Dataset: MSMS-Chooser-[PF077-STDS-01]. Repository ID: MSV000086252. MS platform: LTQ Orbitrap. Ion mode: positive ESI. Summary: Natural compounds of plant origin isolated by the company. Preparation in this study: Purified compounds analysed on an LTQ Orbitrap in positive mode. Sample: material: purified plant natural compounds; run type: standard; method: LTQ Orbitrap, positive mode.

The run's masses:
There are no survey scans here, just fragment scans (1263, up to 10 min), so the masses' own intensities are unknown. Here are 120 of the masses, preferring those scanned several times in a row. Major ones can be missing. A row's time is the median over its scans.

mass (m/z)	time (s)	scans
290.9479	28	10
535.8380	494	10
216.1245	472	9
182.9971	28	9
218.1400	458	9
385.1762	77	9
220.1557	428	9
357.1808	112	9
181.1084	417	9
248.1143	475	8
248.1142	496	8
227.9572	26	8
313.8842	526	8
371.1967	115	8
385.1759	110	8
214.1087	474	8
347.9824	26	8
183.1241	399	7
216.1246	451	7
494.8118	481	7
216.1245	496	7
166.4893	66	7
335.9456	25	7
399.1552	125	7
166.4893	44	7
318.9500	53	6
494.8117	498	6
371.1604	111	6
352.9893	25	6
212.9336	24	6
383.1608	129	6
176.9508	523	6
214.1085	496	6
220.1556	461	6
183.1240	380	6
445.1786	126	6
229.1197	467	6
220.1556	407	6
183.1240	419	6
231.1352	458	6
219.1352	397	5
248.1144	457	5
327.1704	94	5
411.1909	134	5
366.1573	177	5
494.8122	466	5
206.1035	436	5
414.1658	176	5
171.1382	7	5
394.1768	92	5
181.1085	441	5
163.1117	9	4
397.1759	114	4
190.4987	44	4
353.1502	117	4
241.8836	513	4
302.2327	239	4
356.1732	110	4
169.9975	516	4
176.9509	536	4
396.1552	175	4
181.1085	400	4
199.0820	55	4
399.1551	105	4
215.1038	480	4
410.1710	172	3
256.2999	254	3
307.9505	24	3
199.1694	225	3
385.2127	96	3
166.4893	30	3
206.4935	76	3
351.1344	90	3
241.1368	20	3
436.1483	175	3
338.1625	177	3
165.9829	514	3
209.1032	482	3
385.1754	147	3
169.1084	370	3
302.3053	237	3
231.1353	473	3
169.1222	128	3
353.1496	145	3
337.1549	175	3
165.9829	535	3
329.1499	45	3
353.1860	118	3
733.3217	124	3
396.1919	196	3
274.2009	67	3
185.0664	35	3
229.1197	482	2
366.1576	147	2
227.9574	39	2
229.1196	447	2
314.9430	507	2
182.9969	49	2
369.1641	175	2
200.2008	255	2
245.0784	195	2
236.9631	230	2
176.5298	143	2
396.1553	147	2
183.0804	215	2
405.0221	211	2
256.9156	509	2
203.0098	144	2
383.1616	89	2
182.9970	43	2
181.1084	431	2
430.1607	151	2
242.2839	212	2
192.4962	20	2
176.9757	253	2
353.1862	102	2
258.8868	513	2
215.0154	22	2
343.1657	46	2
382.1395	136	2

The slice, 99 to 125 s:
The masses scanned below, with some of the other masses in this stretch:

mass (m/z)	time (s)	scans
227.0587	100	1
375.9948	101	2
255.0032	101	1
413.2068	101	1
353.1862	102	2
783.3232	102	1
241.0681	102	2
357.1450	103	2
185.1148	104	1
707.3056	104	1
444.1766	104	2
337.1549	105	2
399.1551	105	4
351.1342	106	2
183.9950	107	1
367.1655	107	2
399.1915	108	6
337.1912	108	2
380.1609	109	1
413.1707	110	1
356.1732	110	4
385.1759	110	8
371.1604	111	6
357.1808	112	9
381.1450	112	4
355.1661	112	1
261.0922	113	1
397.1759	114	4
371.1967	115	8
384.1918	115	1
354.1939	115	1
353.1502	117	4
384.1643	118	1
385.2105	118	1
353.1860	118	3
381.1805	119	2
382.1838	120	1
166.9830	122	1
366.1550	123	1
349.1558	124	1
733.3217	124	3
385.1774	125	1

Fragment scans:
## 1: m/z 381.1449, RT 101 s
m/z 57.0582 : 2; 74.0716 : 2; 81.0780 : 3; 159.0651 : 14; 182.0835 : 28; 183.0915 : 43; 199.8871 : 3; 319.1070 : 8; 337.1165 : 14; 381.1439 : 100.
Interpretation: Ion formula probably C21H21N2O5+.
Annotated peaks:
381.1439 = C21H21N2O5+ precursor
337.1165 = C19H17N2O4+ loss of C2H4O
319.1070 = C19H15N2O3+ loss of C2H6O2
183.0915 = C12H11N2+ loss of C9H10O5
159.0651 = C7H11O4+
Candidates for C21H20N2O5 [M+H]+, with the chance of each:
35% COc1cc(C2c3[nH]c4ccccc4c3CC3COC(=O)N32)cc(OC)c1O
65% something else

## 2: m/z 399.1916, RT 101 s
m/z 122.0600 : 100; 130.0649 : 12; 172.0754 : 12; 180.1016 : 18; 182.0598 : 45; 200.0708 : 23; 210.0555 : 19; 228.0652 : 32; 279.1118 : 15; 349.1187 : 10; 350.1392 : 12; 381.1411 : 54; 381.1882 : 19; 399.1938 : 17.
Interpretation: C22H27N2O5+; most likely C22H26N2O5 as [M+H]+. No structure assigned.
Annotated peaks:
399.1938 = C22H27N2O5+ precursor
350.1392 = C21H20NO4+
279.1118 = C17H15N2O2+ loss of C5H12O3
228.0652 = C13H10NO3+ loss of C9H17NO2
210.0555 = C13H8NO2+ loss of C9H19NO3
200.0708 = C12H10NO2+ loss of C10H17NO3
182.0598 = C12H8NO+
180.1016 = C10H14NO2+
172.0754 = C11H10NO+
130.0649 = C9H8N+
122.0600 = C7H8NO+

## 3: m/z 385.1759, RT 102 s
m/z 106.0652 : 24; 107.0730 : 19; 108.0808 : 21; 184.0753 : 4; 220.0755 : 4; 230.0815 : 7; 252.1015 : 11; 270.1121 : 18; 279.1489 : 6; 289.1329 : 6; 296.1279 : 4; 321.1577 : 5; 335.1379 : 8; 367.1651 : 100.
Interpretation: Composition C21H25N2O5+; not identified further.
Annotated peaks:
367.1651 = C21H23N2O4+ loss of H2O
335.1379 = C20H19N2O3+
321.1577 = C20H21N2O2+ loss of CH2O2 + H2O
289.1329 = C19H17N2O+
279.1489 = C18H19N2O+ loss of C3H6O4
270.1121 = C16H16NO3+ loss of C5H9NO2
252.1015 = C16H14NO2+ loss of C5H11NO3
230.0815 = C13H12NO3+ loss of C8H13NO2
184.0753 = C12H10NO+
108.0808 = C7H10N+
106.0652 = C7H8N+

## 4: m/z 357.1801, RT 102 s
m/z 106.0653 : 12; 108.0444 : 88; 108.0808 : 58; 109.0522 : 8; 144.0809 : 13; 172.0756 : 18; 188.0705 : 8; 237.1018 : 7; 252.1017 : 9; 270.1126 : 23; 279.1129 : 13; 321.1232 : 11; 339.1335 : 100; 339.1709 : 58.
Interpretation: C20H25N2O4+; most likely C20H24N2O4 as [M+H]+. No structure assigned. A better scan would help confirm this.
Annotated peaks:
339.1709 = C20H23N2O3+ loss of H2O
279.1129 = C17H15N2O2+
270.1126 = C16H16NO3+ loss of C4H9NO
252.1017 = C16H14NO2+ loss of C4H11NO2
237.1018 = C15H13N2O+ loss of C5H12O3
188.0705 = C11H10NO2+ loss of C9H15NO2
172.0756 = C11H10NO+ loss of C9H15NO3
144.0809 = C10H10N+
108.0808 = C7H10N+
108.0444 = C6H6NO+
106.0653 = C7H8N+

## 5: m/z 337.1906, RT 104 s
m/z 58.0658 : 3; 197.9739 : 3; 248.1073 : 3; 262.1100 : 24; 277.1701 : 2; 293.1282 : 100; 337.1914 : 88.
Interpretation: Composition C21H25N2O2+; not identified further. Likely class: Eburnan-type alkaloids.
Annotated peaks:
337.1914 = C21H25N2O2+ precursor
293.1282 = C18H17N2O2+ loss of C3H8

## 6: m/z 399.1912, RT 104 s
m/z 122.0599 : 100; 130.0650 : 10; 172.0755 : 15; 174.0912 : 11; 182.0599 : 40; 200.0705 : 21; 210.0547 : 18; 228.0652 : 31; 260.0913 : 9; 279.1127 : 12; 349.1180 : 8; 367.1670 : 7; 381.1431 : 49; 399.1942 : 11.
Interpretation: C22H27N2O5+; most likely C22H26N2O5 as [M+H]+. No structure assigned.
Annotated peaks:
399.1942 = C22H27N2O5+ precursor
367.1670 = C21H23N2O4+ loss of CH4O
279.1127 = C17H15N2O2+ loss of C5H12O3
260.0913 = C14H14NO4+ loss of C8H13NO
228.0652 = C13H10NO3+ loss of C9H17NO2
210.0547 = C13H8NO2+ loss of C9H19NO3
200.0705 = C12H10NO2+ loss of C10H17NO3
182.0599 = C12H8NO+
174.0912 = C11H12NO+
172.0755 = C11H10NO+
130.0650 = C9H8N+
122.0599 = C7H8NO+

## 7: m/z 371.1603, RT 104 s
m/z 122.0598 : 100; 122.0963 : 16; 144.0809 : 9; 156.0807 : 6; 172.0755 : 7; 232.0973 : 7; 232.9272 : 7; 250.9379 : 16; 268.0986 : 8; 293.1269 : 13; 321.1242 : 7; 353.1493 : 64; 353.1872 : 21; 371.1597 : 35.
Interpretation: Ion formula probably C20H23N2O5+.
Annotated peaks:
371.1597 = C20H23N2O5+ precursor
353.1493 = C20H21N2O4+ loss of H2O
321.1242 = C19H17N2O3+
293.1269 = C18H17N2O2+ loss of C2H6O3
268.0986 = C16H14NO3+ loss of C4H9NO2
232.0973 = C13H14NO3+ loss of C7H9NO2
172.0755 = C11H10NO+ loss of C9H13NO4
156.0807 = C11H10N+
144.0809 = C10H10N+
122.0963 = C8H12N+
122.0598 = C7H8NO+

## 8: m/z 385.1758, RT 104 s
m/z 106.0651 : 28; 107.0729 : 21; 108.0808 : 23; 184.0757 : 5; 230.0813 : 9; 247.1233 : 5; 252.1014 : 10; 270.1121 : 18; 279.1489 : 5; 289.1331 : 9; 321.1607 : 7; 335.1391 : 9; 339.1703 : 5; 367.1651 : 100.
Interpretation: Composition C21H25N2O5+; not identified further.
Annotated peaks:
367.1651 = C21H23N2O4+ loss of H2O
339.1703 = C20H23N2O3+ loss of CH2O2
335.1391 = C20H19N2O3+
321.1607 = C20H21N2O2+ loss of CH2O2 + H2O
289.1331 = C19H17N2O+
279.1489 = C18H19N2O+ loss of C3H6O4
270.1121 = C16H16NO3+ loss of C5H9NO2
252.1014 = C16H14NO2+ loss of C5H11NO3
247.1233 = C17H15N2+ loss of C4H10O5
230.0813 = C13H12NO3+ loss of C8H13NO2
184.0757 = C12H10NO+
108.0808 = C7H10N+
106.0651 = C7H8N+

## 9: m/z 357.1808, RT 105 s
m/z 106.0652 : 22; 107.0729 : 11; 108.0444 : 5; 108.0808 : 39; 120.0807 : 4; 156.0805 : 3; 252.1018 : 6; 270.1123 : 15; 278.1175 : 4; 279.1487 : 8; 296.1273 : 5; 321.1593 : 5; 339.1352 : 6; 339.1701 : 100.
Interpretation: C20H25N2O4+; most likely C20H24N2O4 as [M+H]+. No structure assigned.
Annotated peaks:
339.1701 = C20H23N2O3+ loss of H2O
321.1593 = C20H21N2O2+ loss of 2 H2O
296.1273 = C18H18NO3+ loss of C2H7NO
279.1487 = C18H19N2O+ loss of C2H6O3
270.1123 = C16H16NO3+ loss of C4H9NO
252.1018 = C16H14NO2+ loss of C4H11NO2
120.0807 = C8H10N+
108.0808 = C7H10N+
108.0444 = C6H6NO+
106.0652 = C7H8N+

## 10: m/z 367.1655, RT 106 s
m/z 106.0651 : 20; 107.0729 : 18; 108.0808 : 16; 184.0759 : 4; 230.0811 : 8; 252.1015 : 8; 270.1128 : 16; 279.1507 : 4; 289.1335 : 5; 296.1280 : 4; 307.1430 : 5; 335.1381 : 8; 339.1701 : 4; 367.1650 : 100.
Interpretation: Composition C21H23N2O4+; not identified further.
Annotated peaks:
367.1650 = C21H23N2O4+ precursor
339.1701 = C20H23N2O3+ loss of CO
335.1381 = C20H19N2O3+ loss of CH4O
307.1430 = C19H19N2O2+ loss of C2H4O2
296.1280 = C18H18NO3+ loss of C3H5NO
289.1335 = C19H17N2O+ loss of C2H6O3
279.1507 = C18H19N2O+ loss of C3H4O3
270.1128 = C16H16NO3+ loss of C5H7NO
252.1015 = C16H14NO2+ loss of C5H9NO2
230.0811 = C13H12NO3+ loss of C8H11NO
184.0759 = C12H10NO+ loss of C9H13NO3
108.0808 = C7H10N+
106.0651 = C7H8N+

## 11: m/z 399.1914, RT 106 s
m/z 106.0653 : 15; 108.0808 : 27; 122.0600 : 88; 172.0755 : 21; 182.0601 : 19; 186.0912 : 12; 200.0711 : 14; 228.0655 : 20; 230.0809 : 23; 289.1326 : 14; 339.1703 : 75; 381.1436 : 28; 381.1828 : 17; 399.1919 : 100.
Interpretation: C22H27N2O5+; most likely C22H26N2O5 as [M+H]+. No structure assigned.
Annotated peaks:
399.1919 = C22H27N2O5+ precursor
381.1828 = C22H25N2O4+ loss of H2O
339.1703 = C20H23N2O3+ loss of C2H4O2
289.1326 = C19H17N2O+
230.0809 = C13H12NO3+ loss of C9H15NO2
228.0655 = C13H10NO3+ loss of C9H17NO2
200.0711 = C12H10NO2+ loss of C10H17NO3
186.0912 = C12H12NO+
182.0601 = C12H8NO+
172.0755 = C11H10NO+
122.0600 = C7H8NO+
108.0808 = C7H10N+
106.0653 = C7H8N+

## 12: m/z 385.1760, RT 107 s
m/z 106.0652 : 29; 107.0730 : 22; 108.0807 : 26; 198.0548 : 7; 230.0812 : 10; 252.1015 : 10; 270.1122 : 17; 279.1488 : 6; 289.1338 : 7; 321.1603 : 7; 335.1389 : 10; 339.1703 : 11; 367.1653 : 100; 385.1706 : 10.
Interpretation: C21H25N2O5+; most likely C21H24N2O5 as [M+H]+. No structure assigned.
Annotated peaks:
367.1653 = C21H23N2O4+ loss of H2O
339.1703 = C20H23N2O3+ loss of CH2O2
335.1389 = C20H19N2O3+
321.1603 = C20H21N2O2+ loss of CH2O2 + H2O
289.1338 = C19H17N2O+
279.1488 = C18H19N2O+ loss of C3H6O4
270.1122 = C16H16NO3+ loss of C5H9NO2
252.1015 = C16H14NO2+ loss of C5H11NO3
230.0812 = C13H12NO3+ loss of C8H13NO2
198.0548 = C12H8NO2+ loss of C9H17NO3
108.0807 = C7H10N+
106.0652 = C7H8N+

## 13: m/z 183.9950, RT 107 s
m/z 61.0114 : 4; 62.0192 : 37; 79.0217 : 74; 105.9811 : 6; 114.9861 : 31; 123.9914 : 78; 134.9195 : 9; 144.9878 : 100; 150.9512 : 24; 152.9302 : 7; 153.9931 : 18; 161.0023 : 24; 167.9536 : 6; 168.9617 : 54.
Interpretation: Reads as inorganic or metal-containing ion.

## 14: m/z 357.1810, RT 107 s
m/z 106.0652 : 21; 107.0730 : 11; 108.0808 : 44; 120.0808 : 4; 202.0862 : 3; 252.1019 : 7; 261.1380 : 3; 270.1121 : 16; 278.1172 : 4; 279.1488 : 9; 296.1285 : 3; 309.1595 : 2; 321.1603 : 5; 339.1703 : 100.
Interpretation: C20H25N2O4+; most likely C20H24N2O4 as [M+H]+. No structure assigned.
Annotated peaks:
339.1703 = C20H23N2O3+ loss of H2O
321.1603 = C20H21N2O2+ loss of 2 H2O
279.1488 = C18H19N2O+ loss of C2H6O3
278.1172 = C18H16NO2+
270.1121 = C16H16NO3+ loss of C4H9NO
252.1019 = C16H14NO2+ loss of C4H11NO2
120.0808 = C8H10N+
108.0808 = C7H10N+
106.0652 = C7H8N+

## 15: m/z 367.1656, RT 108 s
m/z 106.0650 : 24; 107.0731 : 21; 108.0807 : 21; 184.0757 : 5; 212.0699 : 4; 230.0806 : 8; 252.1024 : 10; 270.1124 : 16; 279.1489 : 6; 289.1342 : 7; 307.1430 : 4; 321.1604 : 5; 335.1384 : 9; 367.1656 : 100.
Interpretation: Composition C21H23N2O4+; not identified further. Likely class: Corynanthean-type alkaloids.
Annotated peaks:
367.1656 = C21H23N2O4+ precursor
335.1384 = C20H19N2O3+ loss of CH4O
321.1604 = C20H21N2O2+ loss of CH2O2
307.1430 = C19H19N2O2+ loss of C2H4O2
289.1342 = C19H17N2O+ loss of C2H6O3
279.1489 = C18H19N2O+ loss of C3H4O3
270.1124 = C16H16NO3+ loss of C5H7NO
252.1024 = C16H14NO2+ loss of C5H9NO2
230.0806 = C13H12NO3+ loss of C8H11NO
212.0699 = C13H10NO2+ loss of C8H13NO2
184.0757 = C12H10NO+ loss of C9H13NO3
108.0807 = C7H10N+
106.0650 = C7H8N+

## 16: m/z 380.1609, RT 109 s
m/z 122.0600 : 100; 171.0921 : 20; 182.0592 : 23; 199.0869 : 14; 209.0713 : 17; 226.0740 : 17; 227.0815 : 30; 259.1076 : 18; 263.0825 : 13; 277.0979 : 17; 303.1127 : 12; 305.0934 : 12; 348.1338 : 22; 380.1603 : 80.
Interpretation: C21H22N3O4+; most likely C21H21N3O4 as [M+H]+. No structure assigned.
Annotated peaks:
380.1603 = C21H22N3O4+ precursor
348.1338 = C20H18N3O3+ loss of CH4O
305.0934 = C18H13N2O3+ loss of C3H9NO
303.1127 = C19H15N2O2+ loss of C2H7NO2
277.0979 = C17H13N2O2+ loss of C4H9NO2
263.0825 = C16H11N2O2+ loss of C5H11NO2
259.1076 = C14H15N2O3+ loss of C7H7NO
227.0815 = C13H11N2O2+ loss of C8H11NO2
209.0713 = C13H9N2O+ loss of C8H13NO3
199.0869 = C12H11N2O+ loss of C9H11NO3
182.0592 = C12H8NO+ loss of C9H14N2O3
171.0921 = C11H11N2+
122.0600 = C7H8NO+

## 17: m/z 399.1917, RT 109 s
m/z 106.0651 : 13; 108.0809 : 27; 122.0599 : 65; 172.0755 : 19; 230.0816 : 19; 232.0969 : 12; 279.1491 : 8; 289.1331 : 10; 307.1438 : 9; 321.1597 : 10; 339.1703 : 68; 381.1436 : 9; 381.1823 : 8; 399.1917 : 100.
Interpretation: C22H27N2O5+; most likely C22H26N2O5 as [M+H]+. No structure assigned.
Annotated peaks:
399.1917 = C22H27N2O5+ precursor
381.1823 = C22H25N2O4+ loss of H2O
339.1703 = C20H23N2O3+ loss of C2H4O2
321.1597 = C20H21N2O2+ loss of C2H6O3
307.1438 = C19H19N2O2+ loss of C3H8O3
289.1331 = C19H17N2O+
279.1491 = C18H19N2O+ loss of C4H8O4
232.0969 = C13H14NO3+ loss of C9H13NO2
230.0816 = C13H12NO3+ loss of C9H15NO2
172.0755 = C11H10NO+
122.0599 = C7H8NO+
108.0809 = C7H10N+
106.0651 = C7H8N+

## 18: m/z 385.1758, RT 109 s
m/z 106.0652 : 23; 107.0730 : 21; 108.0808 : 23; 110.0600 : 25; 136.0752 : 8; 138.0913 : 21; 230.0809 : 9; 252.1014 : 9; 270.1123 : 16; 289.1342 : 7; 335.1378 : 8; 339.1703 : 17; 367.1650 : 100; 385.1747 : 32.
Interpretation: C21H25N2O5+; most likely C21H24N2O5 as [M+H]+. No structure assigned.
Annotated peaks:
385.1747 = C21H25N2O5+ precursor
367.1650 = C21H23N2O4+ loss of H2O
339.1703 = C20H23N2O3+ loss of CH2O2
335.1378 = C20H19N2O3+
289.1342 = C19H17N2O+
270.1123 = C16H16NO3+ loss of C5H9NO2
252.1014 = C16H14NO2+ loss of C5H11NO3
230.0809 = C13H12NO3+ loss of C8H13NO2
138.0913 = C8H12NO+
136.0752 = C8H10NO+
110.0600 = C6H8NO+
108.0808 = C7H10N+
106.0652 = C7H8N+

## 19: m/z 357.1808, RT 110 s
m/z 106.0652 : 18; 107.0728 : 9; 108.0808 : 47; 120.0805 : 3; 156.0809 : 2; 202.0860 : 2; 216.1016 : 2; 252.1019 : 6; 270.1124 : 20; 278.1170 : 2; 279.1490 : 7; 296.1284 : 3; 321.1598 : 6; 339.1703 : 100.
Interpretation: C20H25N2O4+; most likely C20H24N2O4 as [M+H]+. No structure assigned.
Annotated peaks:
339.1703 = C20H23N2O3+ loss of H2O
321.1598 = C20H21N2O2+ loss of 2 H2O
279.1490 = C18H19N2O+ loss of C2H6O3
270.1124 = C16H16NO3+ loss of C4H9NO
252.1019 = C16H14NO2+ loss of C4H11NO2
108.0808 = C7H10N+
106.0652 = C7H8N+

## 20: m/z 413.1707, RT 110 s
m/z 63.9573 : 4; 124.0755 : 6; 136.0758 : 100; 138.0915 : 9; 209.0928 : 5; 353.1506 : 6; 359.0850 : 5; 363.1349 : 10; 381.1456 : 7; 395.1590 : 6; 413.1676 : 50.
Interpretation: Ranked ion formulas (unconfirmed): C22H25N2O6+ 0.57. Top candidate: [M+H]+ of C22H24N2O6. Under C22H25N2O6+: peaks explained: 395.1590 C22H23N2O5+, 381.1456 C21H21N2O5+, 363.1349 C21H19N2O4+, 353.1506 C20H21N2O4+, 209.0928 C10H13N2O3+, 138.0915 C8H12NO+, 136.0758 C8H10NO+, 124.0755 C7H10NO+. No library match.

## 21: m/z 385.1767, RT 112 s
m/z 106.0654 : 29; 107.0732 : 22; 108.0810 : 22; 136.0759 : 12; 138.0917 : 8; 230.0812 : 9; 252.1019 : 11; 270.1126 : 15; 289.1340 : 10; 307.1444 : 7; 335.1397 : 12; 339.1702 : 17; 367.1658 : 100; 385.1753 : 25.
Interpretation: C21H25N2O5+; most likely C21H24N2O5 as [M+H]+. No structure assigned.
Annotated peaks:
385.1753 = C21H25N2O5+ precursor
367.1658 = C21H23N2O4+ loss of H2O
339.1702 = C20H23N2O3+ loss of CH2O2
335.1397 = C20H19N2O3+
307.1444 = C19H19N2O2+ loss of C2H6O3
289.1340 = C19H17N2O+
270.1126 = C16H16NO3+ loss of C5H9NO2
252.1019 = C16H14NO2+ loss of C5H11NO3
230.0812 = C13H12NO3+ loss of C8H13NO2
138.0917 = C8H12NO+
136.0759 = C8H10NO+
108.0810 = C7H10N+
106.0654 = C7H8N+

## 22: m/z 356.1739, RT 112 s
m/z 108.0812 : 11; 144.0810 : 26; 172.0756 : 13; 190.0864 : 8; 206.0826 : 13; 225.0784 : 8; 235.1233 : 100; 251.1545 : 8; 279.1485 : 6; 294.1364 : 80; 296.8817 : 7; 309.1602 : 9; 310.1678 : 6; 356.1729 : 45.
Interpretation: Low-mass fragments fit 144.0810 C10H10N+, 108.0812 C7H10N+. No formula scored well. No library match.

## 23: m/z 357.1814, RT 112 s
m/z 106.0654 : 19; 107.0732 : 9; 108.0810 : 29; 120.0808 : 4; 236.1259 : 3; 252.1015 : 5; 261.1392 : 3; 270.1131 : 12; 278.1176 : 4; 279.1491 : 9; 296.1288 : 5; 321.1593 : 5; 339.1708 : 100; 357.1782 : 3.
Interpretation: C20H25N2O4+; most likely C20H24N2O4 as [M+H]+. No structure assigned.
Annotated peaks:
357.1782 = C20H25N2O4+ precursor
339.1708 = C20H23N2O3+ loss of H2O
321.1593 = C20H21N2O2+ loss of 2 H2O
296.1288 = C18H18NO3+ loss of C2H7NO
279.1491 = C18H19N2O+ loss of C2H6O3
270.1131 = C16H16NO3+ loss of C4H9NO
252.1015 = C16H14NO2+ loss of C4H11NO2
108.0810 = C7H10N+
106.0654 = C7H8N+

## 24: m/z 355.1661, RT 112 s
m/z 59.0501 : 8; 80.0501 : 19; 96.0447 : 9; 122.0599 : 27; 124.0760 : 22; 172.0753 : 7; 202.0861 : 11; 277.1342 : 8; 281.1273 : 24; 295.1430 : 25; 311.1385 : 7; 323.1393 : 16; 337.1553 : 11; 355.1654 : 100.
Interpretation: C20H23N2O4+; most likely C20H22N2O4 as [M+H]+. No structure assigned.
Annotated peaks:
355.1654 = C20H23N2O4+ precursor
337.1553 = C20H21N2O3+ loss of H2O
323.1393 = C19H19N2O3+ loss of CH4O
311.1385 = C18H19N2O3+ loss of C2H4O
295.1430 = C18H19N2O2+ loss of C2H4O2
281.1273 = C17H17N2O2+ loss of C3H6O2
277.1342 = C18H17N2O+ loss of C2H6O3
202.0861 = C12H12NO2+ loss of C8H11NO2
172.0753 = C11H10NO+ loss of C9H13NO3
124.0760 = C7H10NO+
122.0599 = C7H8NO+
96.0447 = C5H6NO+
80.0501 = C5H6N+
59.0501 = C3H7O+

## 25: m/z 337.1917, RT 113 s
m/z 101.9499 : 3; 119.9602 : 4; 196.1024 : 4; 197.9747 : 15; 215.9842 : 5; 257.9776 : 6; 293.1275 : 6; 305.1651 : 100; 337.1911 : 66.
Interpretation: Composition C21H25N2O2+; not identified further.
Annotated peaks:
337.1911 = C21H25N2O2+ precursor
305.1651 = C20H21N2O+ loss of CH4O
293.1275 = C18H17N2O2+ loss of C3H8

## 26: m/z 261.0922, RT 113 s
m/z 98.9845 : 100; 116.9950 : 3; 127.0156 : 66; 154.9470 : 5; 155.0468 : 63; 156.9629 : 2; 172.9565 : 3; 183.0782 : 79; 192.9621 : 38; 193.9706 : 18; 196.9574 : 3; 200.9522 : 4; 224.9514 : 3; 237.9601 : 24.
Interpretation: Ranked ion formulas (unconfirmed): C13H18NaO2S+ 0.09. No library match.

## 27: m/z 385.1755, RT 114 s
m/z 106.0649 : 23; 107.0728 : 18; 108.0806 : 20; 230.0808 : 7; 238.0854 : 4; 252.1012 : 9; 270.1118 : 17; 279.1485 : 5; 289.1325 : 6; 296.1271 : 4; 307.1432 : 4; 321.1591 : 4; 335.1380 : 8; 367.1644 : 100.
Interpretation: C21H25N2O5+; most likely C21H24N2O5 as [M+H]+. No structure assigned.
Annotated peaks:
367.1644 = C21H23N2O4+ loss of H2O
335.1380 = C20H19N2O3+
321.1591 = C20H21N2O2+ loss of CH2O2 + H2O
307.1432 = C19H19N2O2+ loss of C2H6O3
289.1325 = C19H17N2O+
279.1485 = C18H19N2O+ loss of C3H6O4
270.1118 = C16H16NO3+ loss of C5H9NO2
252.1012 = C16H14NO2+ loss of C5H11NO3
230.0808 = C13H12NO3+ loss of C8H13NO2
108.0806 = C7H10N+
106.0649 = C7H8N+

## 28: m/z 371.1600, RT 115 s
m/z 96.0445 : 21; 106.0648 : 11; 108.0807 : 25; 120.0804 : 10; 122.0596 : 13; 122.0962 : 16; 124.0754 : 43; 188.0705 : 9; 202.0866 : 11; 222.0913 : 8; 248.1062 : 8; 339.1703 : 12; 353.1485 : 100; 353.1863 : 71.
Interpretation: Ion formula probably C20H23N2O5+.
Annotated peaks:
353.1485 = C20H21N2O4+ loss of H2O
248.1062 = C17H14NO+ loss of C3H9NO4
222.0913 = C15H12NO+ loss of C5H11NO4
202.0866 = C12H12NO2+ loss of C8H11NO3
188.0705 = C11H10NO2+ loss of C9H13NO3
124.0754 = C7H10NO+
122.0962 = C8H12N+
122.0596 = C7H8NO+
120.0804 = C8H10N+
108.0807 = C7H10N+
106.0648 = C7H8N+
96.0445 = C5H6NO+

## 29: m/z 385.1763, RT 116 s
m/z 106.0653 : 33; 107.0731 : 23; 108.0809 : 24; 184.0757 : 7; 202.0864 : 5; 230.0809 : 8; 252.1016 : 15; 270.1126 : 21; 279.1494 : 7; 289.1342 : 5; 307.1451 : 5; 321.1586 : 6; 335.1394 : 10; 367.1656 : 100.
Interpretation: C21H25N2O5+; most likely C21H24N2O5 as [M+H]+. No structure assigned.
Annotated peaks:
367.1656 = C21H23N2O4+ loss of H2O
335.1394 = C20H19N2O3+
321.1586 = C20H21N2O2+ loss of CH2O2 + H2O
307.1451 = C19H19N2O2+ loss of C2H6O3
289.1342 = C19H17N2O+
279.1494 = C18H19N2O+ loss of C3H6O4
270.1126 = C16H16NO3+ loss of C5H9NO2
252.1016 = C16H14NO2+ loss of C5H11NO3
230.0809 = C13H12NO3+ loss of C8H13NO2
202.0864 = C12H12NO2+ loss of C9H13NO3
184.0757 = C12H10NO+
108.0809 = C7H10N+
106.0653 = C7H8N+

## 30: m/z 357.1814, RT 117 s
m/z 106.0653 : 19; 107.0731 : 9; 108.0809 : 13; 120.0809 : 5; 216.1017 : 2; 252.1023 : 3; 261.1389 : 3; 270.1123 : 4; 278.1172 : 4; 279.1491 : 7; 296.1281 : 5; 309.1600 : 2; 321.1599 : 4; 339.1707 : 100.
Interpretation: C20H25N2O4+; most likely C20H24N2O4 as [M+H]+. No structure assigned.
Annotated peaks:
339.1707 = C20H23N2O3+ loss of H2O
321.1599 = C20H21N2O2+ loss of 2 H2O
296.1281 = C18H18NO3+ loss of C2H7NO
279.1491 = C18H19N2O+ loss of C2H6O3
278.1172 = C18H16NO2+
120.0809 = C8H10N+
108.0809 = C7H10N+
106.0653 = C7H8N+

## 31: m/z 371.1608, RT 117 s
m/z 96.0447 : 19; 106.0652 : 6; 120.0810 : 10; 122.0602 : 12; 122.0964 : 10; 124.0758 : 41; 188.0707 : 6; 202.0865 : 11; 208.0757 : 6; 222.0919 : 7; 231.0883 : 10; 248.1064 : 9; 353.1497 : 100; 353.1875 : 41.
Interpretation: Ion formula probably C20H23N2O5+.
Annotated peaks:
353.1497 = C20H21N2O4+ loss of H2O
248.1064 = C17H14NO+ loss of C3H9NO4
222.0919 = C15H12NO+ loss of C5H11NO4
208.0757 = C14H10NO+ loss of C6H13NO4
202.0865 = C12H12NO2+ loss of C8H11NO3
188.0707 = C11H10NO2+ loss of C9H13NO3
124.0758 = C7H10NO+
122.0964 = C8H12N+
122.0602 = C7H8NO+
120.0810 = C8H10N+
106.0652 = C7H8N+
96.0447 = C5H6NO+

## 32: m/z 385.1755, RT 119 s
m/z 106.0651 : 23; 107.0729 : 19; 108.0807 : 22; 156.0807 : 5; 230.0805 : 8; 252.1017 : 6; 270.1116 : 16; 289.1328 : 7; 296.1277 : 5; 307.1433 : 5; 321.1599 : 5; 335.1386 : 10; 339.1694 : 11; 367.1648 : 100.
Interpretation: C21H25N2O5+; most likely C21H24N2O5 as [M+H]+. No structure assigned.
Annotated peaks:
367.1648 = C21H23N2O4+ loss of H2O
339.1694 = C20H23N2O3+ loss of CH2O2
335.1386 = C20H19N2O3+
321.1599 = C20H21N2O2+ loss of CH2O2 + H2O
307.1433 = C19H19N2O2+ loss of C2H6O3
296.1277 = C18H18NO3+ loss of C3H7NO2
289.1328 = C19H17N2O+
270.1116 = C16H16NO3+ loss of C5H9NO2
252.1017 = C16H14NO2+ loss of C5H11NO3
230.0805 = C13H12NO3+ loss of C8H13NO2
156.0807 = C11H10N+
108.0807 = C7H10N+
106.0651 = C7H8N+

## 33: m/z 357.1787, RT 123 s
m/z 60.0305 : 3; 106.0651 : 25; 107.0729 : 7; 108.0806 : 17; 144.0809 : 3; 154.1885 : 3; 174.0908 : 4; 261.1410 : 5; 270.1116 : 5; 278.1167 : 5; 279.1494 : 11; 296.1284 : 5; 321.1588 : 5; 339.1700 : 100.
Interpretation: C20H25N2O4+; most likely C20H24N2O4 as [M+H]+. No structure assigned.
Annotated peaks:
339.1700 = C20H23N2O3+ loss of H2O
321.1588 = C20H21N2O2+ loss of 2 H2O
296.1284 = C18H18NO3+ loss of C2H7NO
279.1494 = C18H19N2O+ loss of C2H6O3
278.1167 = C18H16NO2+
270.1116 = C16H16NO3+ loss of C4H9NO
108.0806 = C7H10N+
106.0651 = C7H8N+

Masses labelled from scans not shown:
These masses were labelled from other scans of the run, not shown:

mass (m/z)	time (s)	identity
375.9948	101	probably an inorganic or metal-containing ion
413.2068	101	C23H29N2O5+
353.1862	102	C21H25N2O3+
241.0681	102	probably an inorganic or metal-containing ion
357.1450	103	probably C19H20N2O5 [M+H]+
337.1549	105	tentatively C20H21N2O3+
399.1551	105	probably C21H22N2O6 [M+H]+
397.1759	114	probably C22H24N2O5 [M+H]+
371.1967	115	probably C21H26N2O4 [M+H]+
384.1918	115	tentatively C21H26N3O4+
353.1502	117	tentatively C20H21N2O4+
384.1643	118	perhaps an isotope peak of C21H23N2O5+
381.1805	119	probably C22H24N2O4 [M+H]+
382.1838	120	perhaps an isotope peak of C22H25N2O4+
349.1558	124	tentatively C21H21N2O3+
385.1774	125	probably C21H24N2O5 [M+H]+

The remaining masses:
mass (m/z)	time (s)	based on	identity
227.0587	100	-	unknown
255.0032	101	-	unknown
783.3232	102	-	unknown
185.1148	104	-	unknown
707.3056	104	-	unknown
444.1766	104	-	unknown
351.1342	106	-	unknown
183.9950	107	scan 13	probably an inorganic or metal-containing ion
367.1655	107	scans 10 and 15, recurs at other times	C21H23N2O4+ (perhaps background, or a peak's tail)
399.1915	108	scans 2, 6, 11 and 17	probably C22H26N2O5 [M+H]+
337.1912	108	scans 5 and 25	C21H25N2O2+
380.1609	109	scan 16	probably C21H21N3O4 [M+H]+
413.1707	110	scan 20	unknown
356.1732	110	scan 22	unknown
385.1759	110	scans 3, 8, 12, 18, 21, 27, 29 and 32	probably C21H24N2O5 [M+H]+
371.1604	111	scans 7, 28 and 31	tentatively C20H23N2O5+
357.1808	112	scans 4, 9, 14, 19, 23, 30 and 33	probably C20H24N2O4 [M+H]+
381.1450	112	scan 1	tentatively C21H21N2O5+
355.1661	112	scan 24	probably C20H22N2O4 [M+H]+
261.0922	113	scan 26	unknown
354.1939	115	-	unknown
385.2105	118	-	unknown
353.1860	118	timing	probably [M+H-H2O]+ of the molecule that gives 371.1967 (C21H26N2O4)
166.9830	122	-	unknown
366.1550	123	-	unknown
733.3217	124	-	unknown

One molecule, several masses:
- At 115 s, 2 masses probably come from one molecule, C21H26N2O4: 371.1967 [M+H]+ and 353.1860 [M+H-H2O]+.